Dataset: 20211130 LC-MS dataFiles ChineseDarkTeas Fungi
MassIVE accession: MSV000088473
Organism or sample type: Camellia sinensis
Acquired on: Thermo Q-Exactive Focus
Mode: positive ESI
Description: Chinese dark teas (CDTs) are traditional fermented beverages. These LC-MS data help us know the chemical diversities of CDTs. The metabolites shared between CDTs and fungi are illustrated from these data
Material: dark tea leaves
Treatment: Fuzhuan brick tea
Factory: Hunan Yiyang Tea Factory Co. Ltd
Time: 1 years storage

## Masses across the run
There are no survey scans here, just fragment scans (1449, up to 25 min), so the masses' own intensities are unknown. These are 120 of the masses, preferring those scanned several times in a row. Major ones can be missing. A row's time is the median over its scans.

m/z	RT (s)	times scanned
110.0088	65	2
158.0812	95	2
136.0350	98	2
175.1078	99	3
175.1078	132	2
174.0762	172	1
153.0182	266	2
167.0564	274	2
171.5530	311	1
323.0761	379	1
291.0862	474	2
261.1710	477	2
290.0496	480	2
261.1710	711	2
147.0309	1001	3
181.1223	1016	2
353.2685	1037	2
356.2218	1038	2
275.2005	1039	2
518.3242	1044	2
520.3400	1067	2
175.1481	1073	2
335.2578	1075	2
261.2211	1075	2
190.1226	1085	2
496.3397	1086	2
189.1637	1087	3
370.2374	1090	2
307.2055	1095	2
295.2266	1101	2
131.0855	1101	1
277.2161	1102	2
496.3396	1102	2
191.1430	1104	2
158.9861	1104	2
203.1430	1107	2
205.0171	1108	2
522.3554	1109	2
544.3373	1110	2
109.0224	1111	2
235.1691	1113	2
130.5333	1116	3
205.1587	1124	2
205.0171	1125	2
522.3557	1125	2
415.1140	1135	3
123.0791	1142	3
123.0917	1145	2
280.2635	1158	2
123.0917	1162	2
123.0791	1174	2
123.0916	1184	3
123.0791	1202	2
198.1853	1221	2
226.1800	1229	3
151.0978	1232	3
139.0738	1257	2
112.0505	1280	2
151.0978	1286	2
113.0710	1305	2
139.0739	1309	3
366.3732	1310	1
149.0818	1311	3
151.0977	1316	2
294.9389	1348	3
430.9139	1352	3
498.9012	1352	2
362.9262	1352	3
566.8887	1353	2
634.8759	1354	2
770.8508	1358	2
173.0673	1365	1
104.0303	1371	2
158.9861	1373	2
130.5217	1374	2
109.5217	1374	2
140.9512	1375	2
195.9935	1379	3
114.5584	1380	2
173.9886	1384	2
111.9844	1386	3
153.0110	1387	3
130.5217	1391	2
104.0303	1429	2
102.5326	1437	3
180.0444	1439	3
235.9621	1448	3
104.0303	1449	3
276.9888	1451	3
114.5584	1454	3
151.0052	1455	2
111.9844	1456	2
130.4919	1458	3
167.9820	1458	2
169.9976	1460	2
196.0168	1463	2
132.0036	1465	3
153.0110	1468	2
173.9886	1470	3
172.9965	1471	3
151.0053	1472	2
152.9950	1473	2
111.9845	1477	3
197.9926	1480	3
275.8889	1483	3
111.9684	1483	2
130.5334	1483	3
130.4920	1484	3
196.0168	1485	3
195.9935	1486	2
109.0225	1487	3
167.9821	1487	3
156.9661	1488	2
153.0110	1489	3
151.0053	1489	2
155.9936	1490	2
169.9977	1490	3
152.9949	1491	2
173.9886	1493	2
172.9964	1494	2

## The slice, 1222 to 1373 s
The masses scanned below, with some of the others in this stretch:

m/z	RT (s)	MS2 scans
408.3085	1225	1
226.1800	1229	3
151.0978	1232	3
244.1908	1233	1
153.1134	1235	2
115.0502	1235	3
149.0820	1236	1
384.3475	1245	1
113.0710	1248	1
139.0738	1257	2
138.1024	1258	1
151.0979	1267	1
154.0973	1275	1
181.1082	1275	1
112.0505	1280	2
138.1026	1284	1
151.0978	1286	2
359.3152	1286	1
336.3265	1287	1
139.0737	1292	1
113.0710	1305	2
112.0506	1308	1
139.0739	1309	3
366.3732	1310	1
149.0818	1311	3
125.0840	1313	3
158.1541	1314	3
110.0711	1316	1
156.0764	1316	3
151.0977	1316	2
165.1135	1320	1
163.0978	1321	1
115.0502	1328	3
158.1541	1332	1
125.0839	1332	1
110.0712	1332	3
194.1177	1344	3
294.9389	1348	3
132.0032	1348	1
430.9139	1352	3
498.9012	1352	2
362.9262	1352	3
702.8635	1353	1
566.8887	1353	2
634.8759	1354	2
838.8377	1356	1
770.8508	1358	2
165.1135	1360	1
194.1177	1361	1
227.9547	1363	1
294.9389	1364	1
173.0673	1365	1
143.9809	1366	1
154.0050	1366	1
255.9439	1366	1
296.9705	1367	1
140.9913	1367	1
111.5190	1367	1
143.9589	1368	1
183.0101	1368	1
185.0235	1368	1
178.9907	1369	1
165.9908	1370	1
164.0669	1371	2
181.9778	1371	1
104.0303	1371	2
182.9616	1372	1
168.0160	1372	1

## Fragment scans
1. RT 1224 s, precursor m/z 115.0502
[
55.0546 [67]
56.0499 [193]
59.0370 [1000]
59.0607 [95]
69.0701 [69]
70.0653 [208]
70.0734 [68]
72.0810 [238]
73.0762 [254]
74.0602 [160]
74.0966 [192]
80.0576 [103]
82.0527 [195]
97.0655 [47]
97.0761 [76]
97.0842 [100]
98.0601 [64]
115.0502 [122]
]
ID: Tentative composition C4H7N2O2+.

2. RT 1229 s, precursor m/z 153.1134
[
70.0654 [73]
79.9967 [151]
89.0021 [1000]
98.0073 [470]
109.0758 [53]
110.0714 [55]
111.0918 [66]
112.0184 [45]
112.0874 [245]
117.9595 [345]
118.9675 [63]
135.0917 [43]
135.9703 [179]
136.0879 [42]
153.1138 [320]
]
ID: Composition C7H13N4+; not identified further. This scan alone may not settle the call. Much of the strong signal is not assigned to this ion.

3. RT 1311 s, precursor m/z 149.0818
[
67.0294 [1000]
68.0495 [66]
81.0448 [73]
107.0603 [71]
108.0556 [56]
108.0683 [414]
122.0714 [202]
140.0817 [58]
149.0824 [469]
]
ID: C7H9N4+; most likely C7H8N4 as [M+H]+. No structure assigned.
Annotated peaks: 149.0824 = precursor | 122.0714 = C6H8N3+ | 108.0683 = C6H8N2+• | 108.0556 = C5H6N3+ | 107.0603 = C6H7N2+ | 81.0448 = C4H5N2+ | 68.0495 = C4H6N+ | 67.0294 = C3H3N2+
Candidates for C7H8N4 [M+H]+, with the chance of each: (2,6-dimethylpyrimidin-4-yl)cyanamide, Cc1cc(NC#N)nc(C)n1 15% | 5,7-dimethyl-[1,2,4]triazolo[1,5-a]pyrimidine, Cc1cc(C)n2ncnc2n1 10% | 5,7-dimethyl-[1,2,4]triazolo[4,3-c]pyrimidine, Cc1cc2nncn2c(C)n1 5% | 5,7-Dimethyl-[1,2,4]triazolo[4,3-a]pyrimidine, Cc1cc(C)n2cnnc2n1 3% | other 67%

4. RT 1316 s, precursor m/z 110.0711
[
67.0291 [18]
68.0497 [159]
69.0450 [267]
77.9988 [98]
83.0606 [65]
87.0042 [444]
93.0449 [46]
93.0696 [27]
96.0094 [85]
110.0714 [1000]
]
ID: Tentative composition C5H8N3+.

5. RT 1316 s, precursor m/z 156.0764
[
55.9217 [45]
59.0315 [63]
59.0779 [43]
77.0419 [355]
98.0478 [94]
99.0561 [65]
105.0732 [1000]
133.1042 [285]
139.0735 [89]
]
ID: Tentative composition C6H10N3O2+. Much of the strong signal is not assigned to this ion.

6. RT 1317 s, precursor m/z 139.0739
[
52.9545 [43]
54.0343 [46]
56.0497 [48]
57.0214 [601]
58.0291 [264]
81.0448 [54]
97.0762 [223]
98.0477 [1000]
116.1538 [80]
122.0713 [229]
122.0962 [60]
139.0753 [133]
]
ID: By mass alone: 122.0713 C6H8N3+, 97.0762 C5H9N2+, 81.0448 C4H5N2+.

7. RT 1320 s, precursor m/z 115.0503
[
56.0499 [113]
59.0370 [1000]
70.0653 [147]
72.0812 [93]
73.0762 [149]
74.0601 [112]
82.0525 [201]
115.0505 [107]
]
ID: Tentative composition C4H7N2O2+.
Annotated peaks: 115.0505 = precursor | 56.0499 = C3H6N+

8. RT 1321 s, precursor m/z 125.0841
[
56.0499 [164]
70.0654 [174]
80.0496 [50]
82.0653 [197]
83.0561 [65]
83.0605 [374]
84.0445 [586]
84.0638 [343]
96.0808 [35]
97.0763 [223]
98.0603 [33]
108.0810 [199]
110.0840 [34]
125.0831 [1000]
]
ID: By mass alone: 108.0810 C7H10N+, 98.0603 C5H8NO+, 97.0763 C5H9N2+, 96.0808 C6H10N+, 84.0445 C4H6NO+, 83.0605 C4H7N2+, 82.0653 C5H8N+, 80.0496 C5H6N+, 70.0654 C4H8N+, 56.0499 C3H6N+. Commonly read as 84.0445 (glutamate or glutamine fragment), 70.0654 (proline immonium), though other structures fit.

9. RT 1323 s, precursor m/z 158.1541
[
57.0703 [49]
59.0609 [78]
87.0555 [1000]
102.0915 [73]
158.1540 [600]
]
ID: Tentative composition C9H20NO+.

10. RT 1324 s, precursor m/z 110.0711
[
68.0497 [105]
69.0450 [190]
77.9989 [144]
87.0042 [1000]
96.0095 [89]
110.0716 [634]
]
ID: Composition C5H8N3+; not identified further. This scan alone may not settle the call.

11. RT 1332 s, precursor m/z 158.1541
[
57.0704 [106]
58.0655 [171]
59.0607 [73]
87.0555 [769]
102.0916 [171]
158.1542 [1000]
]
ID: C9H20NO+; most likely C9H19NO as [M+H]+. No structure assigned.

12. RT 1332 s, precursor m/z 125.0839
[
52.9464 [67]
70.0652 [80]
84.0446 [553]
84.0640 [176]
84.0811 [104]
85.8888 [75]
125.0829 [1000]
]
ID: By mass alone: 84.0811 C5H10N+, 84.0446 C4H6NO+, 70.0652 C4H8N+. Commonly read as 84.0811 (lysine or pipecolate immonium), 84.0446 (glutamate or glutamine fragment), though other structures fit.

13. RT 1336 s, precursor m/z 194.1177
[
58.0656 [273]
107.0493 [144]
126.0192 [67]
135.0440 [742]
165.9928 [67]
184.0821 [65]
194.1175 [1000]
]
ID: Tentatively (4-carboxyphenyl)methyl-trimethylazanium, C[N+](C)(C)Cc1ccc(C(=O)O)cc1 or a related isomer (C11H16NO2, [M]+).
Annotated peaks: 194.1175 = precursor | 135.0440 = C8H7O2+ | 107.0493 = C7H7O+ | 58.0656 = C3H8N+
Candidates for C11H16NO2 [M]+, with the chance of each: (4-carboxyphenyl)methyl-trimethylazanium, C[N+](C)(C)Cc1ccc(C(=O)O)cc1 34% | (3-carboxyphenyl)methyl-trimethylazanium, C[N+](C)(C)Cc1cccc(C(=O)O)c1 6% | other 60%

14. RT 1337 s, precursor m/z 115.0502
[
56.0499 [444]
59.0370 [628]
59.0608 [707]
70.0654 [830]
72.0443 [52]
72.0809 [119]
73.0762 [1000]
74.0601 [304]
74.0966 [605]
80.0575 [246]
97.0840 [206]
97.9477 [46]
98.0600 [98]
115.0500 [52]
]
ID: Tentative composition C4H7N2O2+.

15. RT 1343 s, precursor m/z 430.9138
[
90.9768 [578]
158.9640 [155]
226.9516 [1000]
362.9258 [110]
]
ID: Reads as salt cluster ion.

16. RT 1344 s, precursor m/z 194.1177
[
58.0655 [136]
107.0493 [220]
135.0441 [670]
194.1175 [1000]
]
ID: Tentatively (4-carboxyphenyl)methyl-trimethylazanium, C[N+](C)(C)Cc1ccc(C(=O)O)cc1 or a related isomer (C11H16NO2, [M]+).
Annotated peaks: 194.1175 = precursor | 135.0441 = C8H7O2+ | 107.0493 = C7H7O+ | 58.0655 = C3H8N+
Candidates for C11H16NO2 [M]+, with the chance of each: (4-carboxyphenyl)methyl-trimethylazanium, C[N+](C)(C)Cc1ccc(C(=O)O)cc1 35% | (3-carboxyphenyl)methyl-trimethylazanium, C[N+](C)(C)Cc1cccc(C(=O)O)c1 6% | other 59%

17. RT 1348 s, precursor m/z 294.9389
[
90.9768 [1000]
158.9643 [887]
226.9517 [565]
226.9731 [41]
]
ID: Reads as salt cluster ion.

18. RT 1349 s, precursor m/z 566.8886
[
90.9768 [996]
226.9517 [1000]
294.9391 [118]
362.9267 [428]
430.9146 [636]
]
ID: Reads as salt cluster ion.

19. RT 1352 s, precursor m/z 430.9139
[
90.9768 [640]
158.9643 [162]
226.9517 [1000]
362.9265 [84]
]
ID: Reads as salt cluster ion.

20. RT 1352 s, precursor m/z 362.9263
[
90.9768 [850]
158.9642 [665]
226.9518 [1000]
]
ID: Reads as salt cluster ion.

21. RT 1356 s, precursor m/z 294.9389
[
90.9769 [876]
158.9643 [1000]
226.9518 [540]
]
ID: Reads as salt cluster ion.

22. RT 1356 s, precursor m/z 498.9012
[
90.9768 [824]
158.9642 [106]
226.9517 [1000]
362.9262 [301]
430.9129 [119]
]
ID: Reads as salt cluster ion.

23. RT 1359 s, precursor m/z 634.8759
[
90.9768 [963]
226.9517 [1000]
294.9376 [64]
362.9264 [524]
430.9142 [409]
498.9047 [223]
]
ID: Reads as salt cluster ion.

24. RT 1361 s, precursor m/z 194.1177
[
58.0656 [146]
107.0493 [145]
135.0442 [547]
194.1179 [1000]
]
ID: Tentatively (4-carboxyphenyl)methyl-trimethylazanium, C[N+](C)(C)Cc1ccc(C(=O)O)cc1 or a related isomer (C11H16NO2, [M]+).
Annotated peaks: 194.1179 = precursor | 135.0442 = C8H7O2+ | 107.0493 = C7H7O+ | 58.0656 = C3H8N+
Candidates for C11H16NO2 [M]+, with the chance of each: (4-carboxyphenyl)methyl-trimethylazanium, C[N+](C)(C)Cc1ccc(C(=O)O)cc1 35% | (3-carboxyphenyl)methyl-trimethylazanium, C[N+](C)(C)Cc1cccc(C(=O)O)c1 6% | other 59%

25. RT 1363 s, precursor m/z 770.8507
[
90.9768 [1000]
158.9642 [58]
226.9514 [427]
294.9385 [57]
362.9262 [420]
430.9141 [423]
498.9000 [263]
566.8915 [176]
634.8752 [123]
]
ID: Reads as salt cluster ion.

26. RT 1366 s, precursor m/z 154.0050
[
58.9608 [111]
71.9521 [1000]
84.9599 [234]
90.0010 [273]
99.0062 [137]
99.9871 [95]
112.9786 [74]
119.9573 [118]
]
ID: Reads as inorganic or metal-containing ion.

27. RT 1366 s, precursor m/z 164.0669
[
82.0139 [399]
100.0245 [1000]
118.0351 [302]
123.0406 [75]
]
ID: Likely magnesium adduct ion: MgC6H10N3O+.

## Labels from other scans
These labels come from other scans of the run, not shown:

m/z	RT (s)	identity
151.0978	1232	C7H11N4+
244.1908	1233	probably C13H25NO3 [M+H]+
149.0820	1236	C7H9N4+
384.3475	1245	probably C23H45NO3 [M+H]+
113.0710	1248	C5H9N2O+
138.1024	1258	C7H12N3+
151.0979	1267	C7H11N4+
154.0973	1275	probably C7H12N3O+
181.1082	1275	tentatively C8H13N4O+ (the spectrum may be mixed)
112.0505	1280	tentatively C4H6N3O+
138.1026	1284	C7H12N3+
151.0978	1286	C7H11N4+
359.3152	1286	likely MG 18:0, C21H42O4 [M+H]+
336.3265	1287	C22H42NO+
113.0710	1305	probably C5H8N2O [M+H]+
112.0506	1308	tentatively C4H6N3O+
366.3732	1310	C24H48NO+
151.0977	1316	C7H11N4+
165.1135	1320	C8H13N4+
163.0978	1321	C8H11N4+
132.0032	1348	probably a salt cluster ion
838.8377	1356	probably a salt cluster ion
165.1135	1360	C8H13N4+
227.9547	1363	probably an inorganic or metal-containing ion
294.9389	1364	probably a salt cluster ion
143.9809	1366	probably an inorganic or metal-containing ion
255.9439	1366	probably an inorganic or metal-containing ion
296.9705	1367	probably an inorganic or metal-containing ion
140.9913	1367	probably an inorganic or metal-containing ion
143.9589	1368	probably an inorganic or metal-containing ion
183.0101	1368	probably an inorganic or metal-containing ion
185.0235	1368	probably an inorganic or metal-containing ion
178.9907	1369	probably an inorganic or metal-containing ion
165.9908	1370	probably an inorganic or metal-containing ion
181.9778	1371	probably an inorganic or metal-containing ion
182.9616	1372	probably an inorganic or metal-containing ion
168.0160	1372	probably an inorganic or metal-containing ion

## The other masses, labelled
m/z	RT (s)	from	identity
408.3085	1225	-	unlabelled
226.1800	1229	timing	probably [M+H-H2O]+ of the molecule that gives 244.1908 (C13H25NO3)
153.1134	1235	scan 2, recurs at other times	probably C7H13N4+ (the spectrum may be mixed) (perhaps background, or a peak's tail)
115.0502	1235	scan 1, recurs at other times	tentatively C4H7N2O2+ (perhaps background, or a peak's tail)
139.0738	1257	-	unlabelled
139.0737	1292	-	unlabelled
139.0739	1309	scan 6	unlabelled
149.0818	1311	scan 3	probably C7H8N4 [M+H]+
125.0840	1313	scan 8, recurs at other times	unlabelled (perhaps background, or a peak's tail)
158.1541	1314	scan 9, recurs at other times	tentatively C9H20NO+ (perhaps background, or a peak's tail)
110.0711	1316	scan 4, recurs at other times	tentatively C5H8N3+ (perhaps background, or a peak's tail)
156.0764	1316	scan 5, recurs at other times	tentatively C6H10N3O2+ (the spectrum may be mixed) (perhaps background, or a peak's tail)
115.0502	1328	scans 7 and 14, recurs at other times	tentatively C4H7N2O2+ (perhaps background, or a peak's tail)
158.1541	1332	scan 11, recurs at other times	probably C9H19NO [M+H]+ (perhaps background, or a peak's tail)
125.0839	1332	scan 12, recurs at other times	unlabelled (perhaps background, or a peak's tail)
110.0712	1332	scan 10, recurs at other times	probably C5H8N3+ (perhaps background, or a peak's tail)
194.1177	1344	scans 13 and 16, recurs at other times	tentatively (4-carboxyphenyl)methyl-trimethylazanium or an isomer, C11H16NO2 [M]+, usually a lab contaminant (perhaps background, or a peak's tail)
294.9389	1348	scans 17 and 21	probably a salt cluster ion
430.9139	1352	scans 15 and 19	probably a salt cluster ion
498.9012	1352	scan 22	probably a salt cluster ion
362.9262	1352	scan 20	probably a salt cluster ion
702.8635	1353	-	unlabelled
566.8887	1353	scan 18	probably a salt cluster ion
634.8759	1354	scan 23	probably a salt cluster ion
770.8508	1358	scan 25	probably a salt cluster ion
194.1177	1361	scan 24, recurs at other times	tentatively (4-carboxyphenyl)methyl-trimethylazanium or an isomer, C11H16NO2 [M]+, usually a lab contaminant (perhaps background, or a peak's tail)
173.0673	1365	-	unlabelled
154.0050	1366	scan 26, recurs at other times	probably an inorganic or metal-containing ion (perhaps background, or a peak's tail)
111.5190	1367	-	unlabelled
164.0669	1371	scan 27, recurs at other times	probably a magnesium adduct ion (perhaps background, or a peak's tail)
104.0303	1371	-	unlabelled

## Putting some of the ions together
- At 1233 s, 2 masses probably come from one molecule, C13H25NO3: 244.1908 [M+H]+ and 226.1800 [M+H-H2O]+.